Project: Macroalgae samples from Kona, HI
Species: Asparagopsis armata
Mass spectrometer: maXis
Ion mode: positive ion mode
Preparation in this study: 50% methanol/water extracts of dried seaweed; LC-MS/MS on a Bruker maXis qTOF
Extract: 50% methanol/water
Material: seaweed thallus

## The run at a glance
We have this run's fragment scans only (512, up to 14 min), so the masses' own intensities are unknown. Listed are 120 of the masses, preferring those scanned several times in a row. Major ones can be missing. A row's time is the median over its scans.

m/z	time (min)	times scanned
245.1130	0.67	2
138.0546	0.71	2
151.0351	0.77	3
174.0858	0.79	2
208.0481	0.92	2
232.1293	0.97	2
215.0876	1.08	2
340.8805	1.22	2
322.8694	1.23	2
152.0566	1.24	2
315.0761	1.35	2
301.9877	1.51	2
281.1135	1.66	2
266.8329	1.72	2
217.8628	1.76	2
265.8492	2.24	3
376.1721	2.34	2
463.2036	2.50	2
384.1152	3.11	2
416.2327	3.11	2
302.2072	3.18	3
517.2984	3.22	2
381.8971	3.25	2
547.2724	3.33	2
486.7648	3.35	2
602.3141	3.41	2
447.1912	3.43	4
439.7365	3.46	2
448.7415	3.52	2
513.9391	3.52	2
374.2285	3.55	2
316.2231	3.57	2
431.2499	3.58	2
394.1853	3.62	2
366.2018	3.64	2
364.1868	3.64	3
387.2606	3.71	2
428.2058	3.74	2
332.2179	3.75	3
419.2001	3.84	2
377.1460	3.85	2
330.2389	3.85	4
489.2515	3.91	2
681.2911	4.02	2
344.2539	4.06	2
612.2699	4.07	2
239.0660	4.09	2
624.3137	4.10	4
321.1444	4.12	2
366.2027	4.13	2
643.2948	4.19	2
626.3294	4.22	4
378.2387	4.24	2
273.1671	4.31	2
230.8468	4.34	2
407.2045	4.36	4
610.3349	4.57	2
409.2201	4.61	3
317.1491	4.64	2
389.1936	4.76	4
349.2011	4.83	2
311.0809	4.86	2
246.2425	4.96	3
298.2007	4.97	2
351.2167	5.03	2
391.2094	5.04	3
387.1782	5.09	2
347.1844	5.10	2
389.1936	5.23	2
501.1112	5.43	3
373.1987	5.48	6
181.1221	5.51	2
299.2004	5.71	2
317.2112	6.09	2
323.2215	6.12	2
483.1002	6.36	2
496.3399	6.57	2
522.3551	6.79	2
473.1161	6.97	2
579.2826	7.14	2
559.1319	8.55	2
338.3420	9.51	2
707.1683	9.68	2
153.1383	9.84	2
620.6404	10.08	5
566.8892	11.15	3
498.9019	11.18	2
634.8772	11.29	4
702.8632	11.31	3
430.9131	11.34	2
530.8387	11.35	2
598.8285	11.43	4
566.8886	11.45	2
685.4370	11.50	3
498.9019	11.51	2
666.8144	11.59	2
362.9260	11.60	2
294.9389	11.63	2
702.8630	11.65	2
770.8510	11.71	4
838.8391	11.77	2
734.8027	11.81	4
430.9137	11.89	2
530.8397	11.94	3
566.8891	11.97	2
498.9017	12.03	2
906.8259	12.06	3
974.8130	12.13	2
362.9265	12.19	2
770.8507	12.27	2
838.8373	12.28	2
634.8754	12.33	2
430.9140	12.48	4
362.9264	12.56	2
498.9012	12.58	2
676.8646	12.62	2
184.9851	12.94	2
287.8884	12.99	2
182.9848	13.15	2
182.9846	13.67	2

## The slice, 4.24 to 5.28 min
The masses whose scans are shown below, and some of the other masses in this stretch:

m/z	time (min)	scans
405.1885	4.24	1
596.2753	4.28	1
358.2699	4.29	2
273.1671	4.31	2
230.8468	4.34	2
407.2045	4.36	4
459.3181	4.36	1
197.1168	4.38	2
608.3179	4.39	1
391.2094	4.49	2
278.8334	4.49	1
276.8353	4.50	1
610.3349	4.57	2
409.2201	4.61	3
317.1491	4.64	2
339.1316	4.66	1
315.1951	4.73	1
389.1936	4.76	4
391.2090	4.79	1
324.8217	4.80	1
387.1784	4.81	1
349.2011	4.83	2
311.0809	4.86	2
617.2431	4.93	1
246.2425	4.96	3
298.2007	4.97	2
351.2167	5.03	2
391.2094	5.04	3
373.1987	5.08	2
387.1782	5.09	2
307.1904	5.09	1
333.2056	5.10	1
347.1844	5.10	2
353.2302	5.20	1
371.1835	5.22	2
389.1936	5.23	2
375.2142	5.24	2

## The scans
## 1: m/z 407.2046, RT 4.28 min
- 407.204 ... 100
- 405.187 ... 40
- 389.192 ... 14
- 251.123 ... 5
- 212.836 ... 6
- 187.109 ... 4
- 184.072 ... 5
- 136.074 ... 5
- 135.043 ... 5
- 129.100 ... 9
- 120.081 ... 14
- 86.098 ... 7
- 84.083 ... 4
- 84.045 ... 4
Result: By mass alone: 120.081 C8H10N+. Formula: undetermined. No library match.

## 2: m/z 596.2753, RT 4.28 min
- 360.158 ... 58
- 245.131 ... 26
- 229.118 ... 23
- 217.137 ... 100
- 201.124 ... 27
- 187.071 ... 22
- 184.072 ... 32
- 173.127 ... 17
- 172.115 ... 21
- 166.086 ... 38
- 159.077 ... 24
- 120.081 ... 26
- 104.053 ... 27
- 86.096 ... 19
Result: By mass alone: 120.081 C8H10N+, 86.096 C5H12N+. Formula: undetermined. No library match.

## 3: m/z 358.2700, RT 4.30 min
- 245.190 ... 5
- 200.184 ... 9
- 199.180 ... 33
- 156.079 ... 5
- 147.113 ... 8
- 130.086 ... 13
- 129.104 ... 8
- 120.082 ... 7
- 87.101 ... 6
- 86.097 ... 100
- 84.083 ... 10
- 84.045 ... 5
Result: C18H36N3O4+; most likely C18H35N3O4 as [M+H]+. No structure assigned.
Assigned peaks: 84.045 C4H6NO+; 86.097 C5H12N+; 130.086 C6H12NO2+; 147.113 C6H15N2O2+; 199.180 C11H23N2O+; 245.190 C17H25O+
Chance of each structure for C18H35N3O4 [M+H]+: Leu-leu-leu, CC(C)CC(N)C(=O)NC(CC(C)C)C(=O)NC(CC(C)C)C(=O)O, p=0.15; Ile-Ile-Ile, CCC(C)C(N)C(=O)NC(C(=O)NC(C(=O)O)C(C)CC)C(C)CC, p=0.04; not listed, p=0.81

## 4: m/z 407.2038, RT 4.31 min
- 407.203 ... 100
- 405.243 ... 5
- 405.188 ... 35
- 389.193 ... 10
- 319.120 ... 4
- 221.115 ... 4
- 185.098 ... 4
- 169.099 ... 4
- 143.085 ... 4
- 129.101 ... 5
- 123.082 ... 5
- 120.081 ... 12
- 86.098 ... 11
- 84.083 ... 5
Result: Mass differences fit H2O to 389.193. By mass alone: 143.085 C11H11+, 120.081 C8H10N+. Formula: undetermined. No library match.

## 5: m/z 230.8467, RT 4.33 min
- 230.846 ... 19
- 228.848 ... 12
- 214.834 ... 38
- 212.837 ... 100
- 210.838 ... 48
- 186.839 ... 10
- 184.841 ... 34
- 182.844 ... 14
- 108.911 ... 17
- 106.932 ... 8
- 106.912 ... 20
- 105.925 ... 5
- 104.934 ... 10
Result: Reads as inorganic or metal-containing ion.

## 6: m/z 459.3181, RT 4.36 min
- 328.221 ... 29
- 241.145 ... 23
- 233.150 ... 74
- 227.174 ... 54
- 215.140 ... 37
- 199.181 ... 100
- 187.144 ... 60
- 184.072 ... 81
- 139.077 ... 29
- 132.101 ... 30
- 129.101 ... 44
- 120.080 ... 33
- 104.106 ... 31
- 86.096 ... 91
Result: By mass alone: 120.080 C8H10N+, 104.106 C5H14NO+, 86.096 C5H12N+. Formula: undetermined. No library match.

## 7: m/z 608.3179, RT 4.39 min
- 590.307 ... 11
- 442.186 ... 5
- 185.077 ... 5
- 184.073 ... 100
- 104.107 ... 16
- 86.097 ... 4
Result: Mass differences fit H2O to 590.307. By mass alone: 104.107 C5H14NO+. Formula: undetermined. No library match.

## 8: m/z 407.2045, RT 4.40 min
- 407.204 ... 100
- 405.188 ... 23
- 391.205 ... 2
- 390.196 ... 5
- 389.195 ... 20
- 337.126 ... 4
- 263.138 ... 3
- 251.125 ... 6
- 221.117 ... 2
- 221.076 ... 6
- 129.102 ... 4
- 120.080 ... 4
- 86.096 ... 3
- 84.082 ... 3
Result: Mass differences fit H2O to 389.195. By mass alone: 129.102 C6H13N2O+, 120.080 C8H10N+, 86.096 C5H12N+. Candidate ion formulas, none certain: C18H27N6O5+, score 0.14. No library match.

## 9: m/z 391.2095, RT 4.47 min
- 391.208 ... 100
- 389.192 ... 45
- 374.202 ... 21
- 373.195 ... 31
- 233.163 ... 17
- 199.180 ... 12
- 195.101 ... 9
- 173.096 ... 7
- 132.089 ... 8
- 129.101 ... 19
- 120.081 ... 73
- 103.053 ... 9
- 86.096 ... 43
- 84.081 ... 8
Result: By mass alone: 120.081 C8H10N+, 86.096 C5H12N+, 84.081 C5H10N+. Formula: undetermined. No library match.

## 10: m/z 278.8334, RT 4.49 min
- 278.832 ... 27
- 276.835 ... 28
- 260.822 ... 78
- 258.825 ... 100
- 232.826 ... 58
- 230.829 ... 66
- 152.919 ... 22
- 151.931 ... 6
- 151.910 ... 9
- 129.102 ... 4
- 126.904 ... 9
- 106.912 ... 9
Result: Reads as inorganic or metal-containing ion.

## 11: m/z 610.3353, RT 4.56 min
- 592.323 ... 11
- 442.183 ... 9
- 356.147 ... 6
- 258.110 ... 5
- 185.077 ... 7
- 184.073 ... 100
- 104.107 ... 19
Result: Ion formula probably C28H53NO11P+.
Assigned peaks: 104.107 C5H14NO+; 184.073 C5H15NO4P+; 258.110 C8H21NO6P+; 356.147 C13H27NO8P+; 442.183 C17H33NO10P+; 592.323 C28H51NO10P+ (loss of H2O)
Chance of each structure for C28H52NO11P [M+H]+: CCCCCC(O)C=CC1OC(O)CC(O)C1CC=CCCCC(=O)OC(CO)COP(=O)([O-])OCC[N+](C)(C)C (in silico), p=0.10; not listed, p=0.90

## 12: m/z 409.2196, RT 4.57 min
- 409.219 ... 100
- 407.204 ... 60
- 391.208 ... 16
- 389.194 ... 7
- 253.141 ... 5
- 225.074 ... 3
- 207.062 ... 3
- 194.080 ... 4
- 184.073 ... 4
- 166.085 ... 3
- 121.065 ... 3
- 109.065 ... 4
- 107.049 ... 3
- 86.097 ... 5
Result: Ion formula probably C20H34NaO7+. A better scan would help confirm this.

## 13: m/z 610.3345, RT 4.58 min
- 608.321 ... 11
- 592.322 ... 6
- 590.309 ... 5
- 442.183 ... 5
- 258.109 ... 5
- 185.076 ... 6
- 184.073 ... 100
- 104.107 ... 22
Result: Ion formula probably C28H53NO11P+.
Assigned peaks: 104.107 C5H14NO+; 184.073 C5H15NO4P+; 258.109 C8H21NO6P+; 442.183 C17H33NO10P+; 592.322 C28H51NO10P+ (loss of H2O)
Chance of each structure for C28H52NO11P [M+H]+: CCCCCC(O)C=CC1OC(O)CC(O)C1CC=CCCCC(=O)OC(CO)COP(=O)([O-])OCC[N+](C)(C)C (in silico), p=0.10; not listed, p=0.90

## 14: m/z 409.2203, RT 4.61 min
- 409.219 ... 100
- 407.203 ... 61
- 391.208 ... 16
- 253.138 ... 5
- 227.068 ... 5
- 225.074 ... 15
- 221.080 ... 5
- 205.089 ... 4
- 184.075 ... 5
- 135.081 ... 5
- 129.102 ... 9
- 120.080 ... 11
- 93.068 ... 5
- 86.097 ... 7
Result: By mass alone: 135.081 C9H11O+, 129.102 C6H13N2O+. Formula: undetermined. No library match.

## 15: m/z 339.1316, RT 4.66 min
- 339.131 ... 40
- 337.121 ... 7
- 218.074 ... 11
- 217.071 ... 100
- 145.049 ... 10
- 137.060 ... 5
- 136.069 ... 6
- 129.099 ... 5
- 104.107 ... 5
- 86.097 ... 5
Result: C17H20N2NaO4+; most likely C17H20N2O4 as [M+Na]+. No structure assigned. Another ion of the same compound would help confirm this.
Assigned peaks: 86.097 C5H12N+; 104.107 C5H14NO+; 137.060 C8H9O2+; 217.071 C10H12NNaO3+•; 339.131 C17H20N2NaO4+ precursor

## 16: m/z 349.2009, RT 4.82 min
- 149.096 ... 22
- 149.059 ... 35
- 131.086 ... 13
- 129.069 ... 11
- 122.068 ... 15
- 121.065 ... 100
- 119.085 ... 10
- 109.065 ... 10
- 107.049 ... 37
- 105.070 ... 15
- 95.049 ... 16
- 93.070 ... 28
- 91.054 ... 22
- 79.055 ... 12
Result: Ion formula C20H29O5+; adduct and structure open.
Assigned peaks: 79.055 C6H7+; 91.054 C7H7+; 93.070 C7H9+; 95.049 C6H7O+; 105.070 C8H9+; 107.049 C7H7O+; 109.065 C7H9O+; 119.085 C9H11+; 121.065 C8H9O+; 131.086 C10H11+; 149.059 C9H9O2+; 149.096 C10H13O+

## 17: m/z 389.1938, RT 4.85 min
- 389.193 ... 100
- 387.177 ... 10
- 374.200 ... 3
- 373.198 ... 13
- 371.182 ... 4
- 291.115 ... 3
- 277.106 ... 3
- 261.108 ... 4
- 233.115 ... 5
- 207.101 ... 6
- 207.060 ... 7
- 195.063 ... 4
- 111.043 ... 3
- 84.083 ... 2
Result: Mass differences fit H2O to 371.182. Formula: undetermined. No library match.

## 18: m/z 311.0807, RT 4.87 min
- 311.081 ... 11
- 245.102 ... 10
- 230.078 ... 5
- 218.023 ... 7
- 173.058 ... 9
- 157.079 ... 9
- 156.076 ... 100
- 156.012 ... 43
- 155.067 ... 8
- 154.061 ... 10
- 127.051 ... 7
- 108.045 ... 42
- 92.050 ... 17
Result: Likely Sulfadimethoxine, COc1cc(NS(=O)(=O)c2ccc(N)cc2)nc(OC)n1 (C12H14N4O4S, [M+H]+). Likely class: Benzene and substituted derivatives.
Assigned peaks: 92.050 C6H6N+; 108.045 C6H6NO+; 127.051 C5H7N2O2+; 154.061 C6H8N3O2+; 156.012 C6H6NO2S+; 156.076 C6H10N3O2+; 218.023 C6H8N3O4S+ (loss of C6H7N); 311.081 C12H15N4O4S+ precursor
Chance of each structure for C12H14N4O4S [M+H]+: Sulfadimethoxine, COc1cc(NS(=O)(=O)c2ccc(N)cc2)nc(OC)n1, p=0.78; sulphamoprine, COc1cc(OC)nc(NS(=O)(=O)c2ccc(N)cc2)n1, p=0.09; Sulfadoxine, COc1ncnc(NS(=O)(=O)c2ccc(N)cc2)c1OC, p=0.05; not listed, p=0.08

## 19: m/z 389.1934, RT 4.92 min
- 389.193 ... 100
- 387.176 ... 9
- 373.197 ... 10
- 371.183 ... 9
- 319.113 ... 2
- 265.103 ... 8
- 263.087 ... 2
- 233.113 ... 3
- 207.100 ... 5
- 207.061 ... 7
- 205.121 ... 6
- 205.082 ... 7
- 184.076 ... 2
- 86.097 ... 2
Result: Mass differences fit H2O to 371.183. Candidate ion formulas, none certain: C17H29N2O8+, score 0.13. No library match.

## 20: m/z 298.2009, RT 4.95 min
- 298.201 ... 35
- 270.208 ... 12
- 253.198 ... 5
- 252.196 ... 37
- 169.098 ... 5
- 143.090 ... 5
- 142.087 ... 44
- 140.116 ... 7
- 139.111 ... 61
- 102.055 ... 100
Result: C16H28NO4+; most likely C16H27NO4 as [M+H]+. No structure assigned.
Assigned peaks: 102.055 C4H8NO2+; 139.111 C9H15O+; 142.087 C7H12NO2+; 252.196 C15H26NO2+ (loss of CH2O2); 270.208 C15H28NO3+ (loss of CO); 298.201 C16H28NO4+ precursor
Chance of each structure for C16H27NO4 [M+H]+: 3-oxo-C12 homoserine lactone, CCCCCCCCCC(=O)CC(=O)NC1CCOC1=O, p=0.23; not listed, p=0.77

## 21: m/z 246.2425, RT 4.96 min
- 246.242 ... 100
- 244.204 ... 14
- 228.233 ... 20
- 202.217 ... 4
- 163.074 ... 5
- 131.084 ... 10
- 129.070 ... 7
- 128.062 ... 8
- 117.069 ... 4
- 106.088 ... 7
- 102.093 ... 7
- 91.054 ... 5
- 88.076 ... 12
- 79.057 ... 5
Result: Ion formula probably C14H32NO2+.

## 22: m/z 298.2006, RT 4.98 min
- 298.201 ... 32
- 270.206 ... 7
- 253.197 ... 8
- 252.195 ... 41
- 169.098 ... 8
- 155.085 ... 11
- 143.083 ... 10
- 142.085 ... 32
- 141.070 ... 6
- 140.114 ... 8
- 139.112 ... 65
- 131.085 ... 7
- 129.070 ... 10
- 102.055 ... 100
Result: C16H28NO4+; most likely C16H27NO4 as [M+H]+. No structure assigned.
Assigned peaks: 102.055 C4H8NO2+; 129.070 C10H9+; 131.085 C10H11+; 139.112 C9H15O+; 141.070 C11H9+; 142.085 C7H12NO2+; 155.085 C12H11+; 252.195 C15H26NO2+ (loss of CH2O2); 270.206 C15H28NO3+ (loss of CO); 298.201 C16H28NO4+ precursor
Chance of each structure for C16H27NO4 [M+H]+: 3-oxo-C12 homoserine lactone, CCCCCCCCCC(=O)CC(=O)NC1CCOC1=O, p=0.22; not listed, p=0.78

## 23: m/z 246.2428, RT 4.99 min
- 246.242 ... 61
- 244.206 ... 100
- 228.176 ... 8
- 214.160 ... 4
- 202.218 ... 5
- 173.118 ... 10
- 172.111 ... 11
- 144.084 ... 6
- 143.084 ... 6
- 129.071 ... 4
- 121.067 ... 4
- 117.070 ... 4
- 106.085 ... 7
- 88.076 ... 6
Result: Ion formula C14H32NO2+; adduct and structure open. A better scan would help confirm this. Some main peaks are unassigned, so the spectrum may be mixed.

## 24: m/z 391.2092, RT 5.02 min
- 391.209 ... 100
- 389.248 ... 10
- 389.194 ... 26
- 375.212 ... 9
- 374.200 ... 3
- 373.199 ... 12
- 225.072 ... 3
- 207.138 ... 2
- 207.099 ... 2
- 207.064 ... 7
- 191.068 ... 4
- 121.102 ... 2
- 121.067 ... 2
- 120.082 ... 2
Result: Ion formula probably C20H32NaO6+.

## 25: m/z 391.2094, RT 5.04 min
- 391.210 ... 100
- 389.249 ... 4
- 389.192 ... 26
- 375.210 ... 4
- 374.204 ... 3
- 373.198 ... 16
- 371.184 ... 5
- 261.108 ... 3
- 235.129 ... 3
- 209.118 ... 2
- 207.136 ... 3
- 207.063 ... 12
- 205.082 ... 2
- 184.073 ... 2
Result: Ion formula C20H32NaO6+; adduct and structure open.

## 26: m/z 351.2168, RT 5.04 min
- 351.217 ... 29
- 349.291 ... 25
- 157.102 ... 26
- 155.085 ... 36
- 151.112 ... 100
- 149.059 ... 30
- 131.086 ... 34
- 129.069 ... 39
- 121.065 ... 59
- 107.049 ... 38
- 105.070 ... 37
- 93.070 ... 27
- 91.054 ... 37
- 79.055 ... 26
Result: C20H31O5+; most likely C20H30O5 as [M+H]+. No structure assigned.
Assigned peaks: 79.055 C6H7+; 91.054 C7H7+; 93.070 C7H9+; 105.070 C8H9+; 107.049 C7H7O+; 121.065 C8H9O+; 131.086 C10H11+; 149.059 C9H9O2+; 151.112 C10H15O+; 155.085 C12H11+; 157.102 C12H13+; 351.217 C20H31O5+ precursor

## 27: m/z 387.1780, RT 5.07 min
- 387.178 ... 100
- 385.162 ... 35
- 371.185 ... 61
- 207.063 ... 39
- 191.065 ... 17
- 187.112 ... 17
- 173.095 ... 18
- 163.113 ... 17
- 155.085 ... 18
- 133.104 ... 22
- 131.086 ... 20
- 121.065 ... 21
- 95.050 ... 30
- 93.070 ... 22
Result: C20H28NaO6+; most likely C20H28O6 as [M+Na]+. No structure assigned.
Assigned peaks: 93.070 C7H9+; 95.050 C6H7O+; 121.065 C8H9O+; 131.086 C10H11+; 155.085 C12H11+; 187.112 C13H15O+; 207.063 C9H12NaO4+; 387.178 C20H28NaO6+ precursor

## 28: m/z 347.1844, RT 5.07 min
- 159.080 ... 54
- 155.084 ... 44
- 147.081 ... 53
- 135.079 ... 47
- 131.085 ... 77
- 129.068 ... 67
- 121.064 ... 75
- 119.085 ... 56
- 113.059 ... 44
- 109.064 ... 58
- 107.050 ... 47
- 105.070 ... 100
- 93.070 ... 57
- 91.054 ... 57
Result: C20H27O5+; most likely C20H26O5 as [M+H]+. No structure assigned.
Assigned peaks: 91.054 C7H7+; 93.070 C7H9+; 105.070 C8H9+; 107.050 C7H7O+; 109.064 C7H9O+; 119.085 C9H11+; 121.064 C8H9O+; 131.085 C10H11+; 147.081 C10H11O+; 159.080 C11H11O+

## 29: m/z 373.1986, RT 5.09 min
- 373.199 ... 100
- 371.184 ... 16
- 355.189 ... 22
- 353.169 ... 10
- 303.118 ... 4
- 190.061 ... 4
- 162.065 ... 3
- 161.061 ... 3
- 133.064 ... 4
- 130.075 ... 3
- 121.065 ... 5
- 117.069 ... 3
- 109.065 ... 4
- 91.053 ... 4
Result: Comes out with scan 26, and the two masses fit one molecule, C20H30O5, as [M+H]+ there and [M+Na]+ here. That would make the ion C20H30NaO5+.
Assigned peaks: 109.065 C7H9O+; 117.069 C9H9+; 121.065 C8H9O+; 133.064 C9H9O+; 355.189 C20H28NaO4+ (loss of H2O); 373.199 C20H30NaO5+ precursor

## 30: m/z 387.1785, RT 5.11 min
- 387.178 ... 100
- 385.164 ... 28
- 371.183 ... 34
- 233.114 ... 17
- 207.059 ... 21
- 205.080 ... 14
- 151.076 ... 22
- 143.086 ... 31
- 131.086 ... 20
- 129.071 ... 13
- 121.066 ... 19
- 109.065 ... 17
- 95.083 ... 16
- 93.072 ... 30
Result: Ion formula probably C20H28NaO6+.

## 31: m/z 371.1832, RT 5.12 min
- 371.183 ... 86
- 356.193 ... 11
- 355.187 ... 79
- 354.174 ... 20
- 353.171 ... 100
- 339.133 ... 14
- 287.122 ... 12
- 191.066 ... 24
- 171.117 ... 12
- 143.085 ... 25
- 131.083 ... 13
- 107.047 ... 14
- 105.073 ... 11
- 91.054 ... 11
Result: Ion formula C20H28NaO5+; adduct and structure open.

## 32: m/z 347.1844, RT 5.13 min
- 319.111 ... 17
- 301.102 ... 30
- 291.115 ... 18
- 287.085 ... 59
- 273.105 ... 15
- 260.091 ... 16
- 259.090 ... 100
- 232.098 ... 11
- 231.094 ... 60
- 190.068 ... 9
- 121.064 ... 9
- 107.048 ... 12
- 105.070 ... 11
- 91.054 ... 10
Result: Ion formula C20H27O5+; adduct and structure open. A better scan would help confirm this. Some main peaks are unassigned, so the spectrum may be mixed.

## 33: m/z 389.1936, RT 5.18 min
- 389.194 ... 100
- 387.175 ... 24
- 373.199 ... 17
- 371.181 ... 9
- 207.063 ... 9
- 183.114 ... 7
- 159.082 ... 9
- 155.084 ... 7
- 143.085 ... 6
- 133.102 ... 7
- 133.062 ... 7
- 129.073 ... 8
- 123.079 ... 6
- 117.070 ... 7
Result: Ion formula C20H30NaO6+; adduct and structure open.

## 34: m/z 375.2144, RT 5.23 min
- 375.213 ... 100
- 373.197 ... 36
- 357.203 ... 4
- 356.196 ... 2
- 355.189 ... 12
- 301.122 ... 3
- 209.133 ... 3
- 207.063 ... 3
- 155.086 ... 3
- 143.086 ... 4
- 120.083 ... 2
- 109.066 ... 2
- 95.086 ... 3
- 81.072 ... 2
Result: C20H32NaO5+; most likely C20H32O5 as [M+Na]+. No structure assigned.

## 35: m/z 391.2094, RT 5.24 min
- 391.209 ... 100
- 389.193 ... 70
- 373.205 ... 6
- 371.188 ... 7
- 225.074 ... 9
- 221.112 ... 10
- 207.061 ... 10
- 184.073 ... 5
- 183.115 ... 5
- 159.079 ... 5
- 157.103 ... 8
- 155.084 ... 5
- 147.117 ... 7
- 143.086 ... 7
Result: Ion formula probably C20H32NaO6+.

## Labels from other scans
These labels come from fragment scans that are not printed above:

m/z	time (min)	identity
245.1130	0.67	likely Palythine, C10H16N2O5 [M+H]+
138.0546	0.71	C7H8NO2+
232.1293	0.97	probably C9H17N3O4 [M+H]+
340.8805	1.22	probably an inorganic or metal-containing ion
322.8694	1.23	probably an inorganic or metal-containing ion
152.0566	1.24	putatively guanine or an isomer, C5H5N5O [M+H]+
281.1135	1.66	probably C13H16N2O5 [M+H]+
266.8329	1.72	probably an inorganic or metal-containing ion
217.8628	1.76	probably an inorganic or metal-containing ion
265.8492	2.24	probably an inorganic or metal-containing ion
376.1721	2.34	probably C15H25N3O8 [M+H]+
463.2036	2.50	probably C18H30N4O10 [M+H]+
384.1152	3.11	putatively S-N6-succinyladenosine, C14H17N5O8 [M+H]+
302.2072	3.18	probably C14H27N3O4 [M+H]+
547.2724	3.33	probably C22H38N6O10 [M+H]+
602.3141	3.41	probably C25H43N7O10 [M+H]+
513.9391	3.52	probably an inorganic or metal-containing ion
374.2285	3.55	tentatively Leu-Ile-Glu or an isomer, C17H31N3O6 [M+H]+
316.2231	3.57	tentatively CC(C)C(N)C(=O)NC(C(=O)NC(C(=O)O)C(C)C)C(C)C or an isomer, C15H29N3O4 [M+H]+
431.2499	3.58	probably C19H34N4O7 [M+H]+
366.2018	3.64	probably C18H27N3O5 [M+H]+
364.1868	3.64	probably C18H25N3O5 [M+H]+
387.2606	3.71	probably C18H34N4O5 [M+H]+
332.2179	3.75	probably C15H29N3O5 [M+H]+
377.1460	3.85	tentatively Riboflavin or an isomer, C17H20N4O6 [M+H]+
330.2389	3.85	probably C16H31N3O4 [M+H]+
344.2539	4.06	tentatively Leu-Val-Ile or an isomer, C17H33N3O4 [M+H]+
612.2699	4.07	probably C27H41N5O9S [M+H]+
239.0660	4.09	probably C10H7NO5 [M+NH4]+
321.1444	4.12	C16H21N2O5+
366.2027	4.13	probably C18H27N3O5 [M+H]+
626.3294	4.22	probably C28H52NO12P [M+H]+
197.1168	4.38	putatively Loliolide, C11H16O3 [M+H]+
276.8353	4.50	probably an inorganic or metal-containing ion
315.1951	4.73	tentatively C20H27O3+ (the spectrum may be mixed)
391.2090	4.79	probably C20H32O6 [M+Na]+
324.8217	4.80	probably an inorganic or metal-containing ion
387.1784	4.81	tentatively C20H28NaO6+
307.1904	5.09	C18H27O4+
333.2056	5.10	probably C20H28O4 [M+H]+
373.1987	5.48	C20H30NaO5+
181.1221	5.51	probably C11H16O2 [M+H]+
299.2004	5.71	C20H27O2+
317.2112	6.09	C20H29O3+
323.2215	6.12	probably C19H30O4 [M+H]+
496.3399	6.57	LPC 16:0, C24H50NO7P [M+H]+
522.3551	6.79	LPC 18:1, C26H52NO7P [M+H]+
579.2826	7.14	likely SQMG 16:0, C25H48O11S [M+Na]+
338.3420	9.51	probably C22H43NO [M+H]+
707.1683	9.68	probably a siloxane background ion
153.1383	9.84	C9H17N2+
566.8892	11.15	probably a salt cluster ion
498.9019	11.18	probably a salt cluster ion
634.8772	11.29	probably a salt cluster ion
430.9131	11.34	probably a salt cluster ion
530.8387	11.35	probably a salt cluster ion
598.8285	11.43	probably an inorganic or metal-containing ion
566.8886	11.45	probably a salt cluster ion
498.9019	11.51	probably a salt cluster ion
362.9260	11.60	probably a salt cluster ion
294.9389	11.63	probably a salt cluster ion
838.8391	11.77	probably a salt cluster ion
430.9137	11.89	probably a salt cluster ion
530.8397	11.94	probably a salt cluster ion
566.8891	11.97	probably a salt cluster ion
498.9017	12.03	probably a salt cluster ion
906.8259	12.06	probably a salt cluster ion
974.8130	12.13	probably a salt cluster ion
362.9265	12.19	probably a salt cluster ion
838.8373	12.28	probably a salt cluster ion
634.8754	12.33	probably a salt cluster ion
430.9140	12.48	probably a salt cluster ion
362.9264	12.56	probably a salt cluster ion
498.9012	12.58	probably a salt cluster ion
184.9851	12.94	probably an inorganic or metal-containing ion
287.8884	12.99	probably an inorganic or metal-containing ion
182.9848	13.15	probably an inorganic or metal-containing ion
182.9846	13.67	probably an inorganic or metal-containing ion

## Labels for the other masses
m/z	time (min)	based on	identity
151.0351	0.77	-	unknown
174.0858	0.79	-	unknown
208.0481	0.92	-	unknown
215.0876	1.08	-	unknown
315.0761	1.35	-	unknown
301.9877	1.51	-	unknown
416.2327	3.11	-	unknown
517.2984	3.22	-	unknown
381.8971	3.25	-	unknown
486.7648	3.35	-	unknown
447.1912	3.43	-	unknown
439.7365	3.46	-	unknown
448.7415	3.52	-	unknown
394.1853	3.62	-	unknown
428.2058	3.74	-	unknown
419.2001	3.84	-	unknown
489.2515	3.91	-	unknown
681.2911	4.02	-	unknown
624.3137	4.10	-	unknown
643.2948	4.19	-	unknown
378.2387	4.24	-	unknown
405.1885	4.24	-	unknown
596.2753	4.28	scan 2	unknown
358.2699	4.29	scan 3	probably C18H35N3O4 [M+H]+
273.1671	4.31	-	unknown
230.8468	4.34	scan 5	probably an inorganic or metal-containing ion
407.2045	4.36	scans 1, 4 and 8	unknown
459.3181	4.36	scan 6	unknown
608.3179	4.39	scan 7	unknown
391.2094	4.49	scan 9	unknown
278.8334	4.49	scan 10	probably an inorganic or metal-containing ion
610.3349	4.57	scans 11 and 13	tentatively C28H53NO11P+
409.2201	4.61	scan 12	tentatively C20H34NaO7+
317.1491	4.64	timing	probably [M+H]+ of the molecule that gives 339.1316 (C17H20N2O4)
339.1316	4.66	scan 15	probably C17H20N2O4 [M+Na]+
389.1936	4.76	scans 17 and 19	unknown
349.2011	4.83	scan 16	C20H29O5+
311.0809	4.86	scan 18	likely Sulfadimethoxine, C12H14N4O4S [M+H]+, often an added standard
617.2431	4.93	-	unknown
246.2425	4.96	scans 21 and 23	tentatively C14H32NO2+
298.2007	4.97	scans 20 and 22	probably C16H27NO4 [M+H]+
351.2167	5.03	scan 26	probably C20H30O5 [M+H]+
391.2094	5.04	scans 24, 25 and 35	tentatively C20H32NaO6+
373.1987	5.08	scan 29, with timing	probably [M+Na]+ of the molecule that gives 351.2167 (C20H30O5)
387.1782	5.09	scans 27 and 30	probably C20H28O6 [M+Na]+
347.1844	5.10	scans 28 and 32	probably C20H26O5 [M+H]+
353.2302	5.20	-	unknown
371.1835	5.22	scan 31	probably C20H28NaO5+
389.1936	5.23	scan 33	probably C20H30NaO6+
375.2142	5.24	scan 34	probably C20H32O5 [M+Na]+
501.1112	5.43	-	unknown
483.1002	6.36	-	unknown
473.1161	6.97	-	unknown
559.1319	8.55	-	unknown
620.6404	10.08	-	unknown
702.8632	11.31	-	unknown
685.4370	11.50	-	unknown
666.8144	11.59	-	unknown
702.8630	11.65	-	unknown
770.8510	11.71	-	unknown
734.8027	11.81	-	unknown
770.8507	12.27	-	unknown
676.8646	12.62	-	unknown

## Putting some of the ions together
- At 4.66 min, 2 masses probably come from one molecule, C17H20N2O4: 339.1316 [M+Na]+ and 317.1491 [M+H]+.
- At 5.03 min, 2 masses probably come from one molecule, C20H30O5: 351.2167 [M+H]+ and 373.1987 [M+Na]+.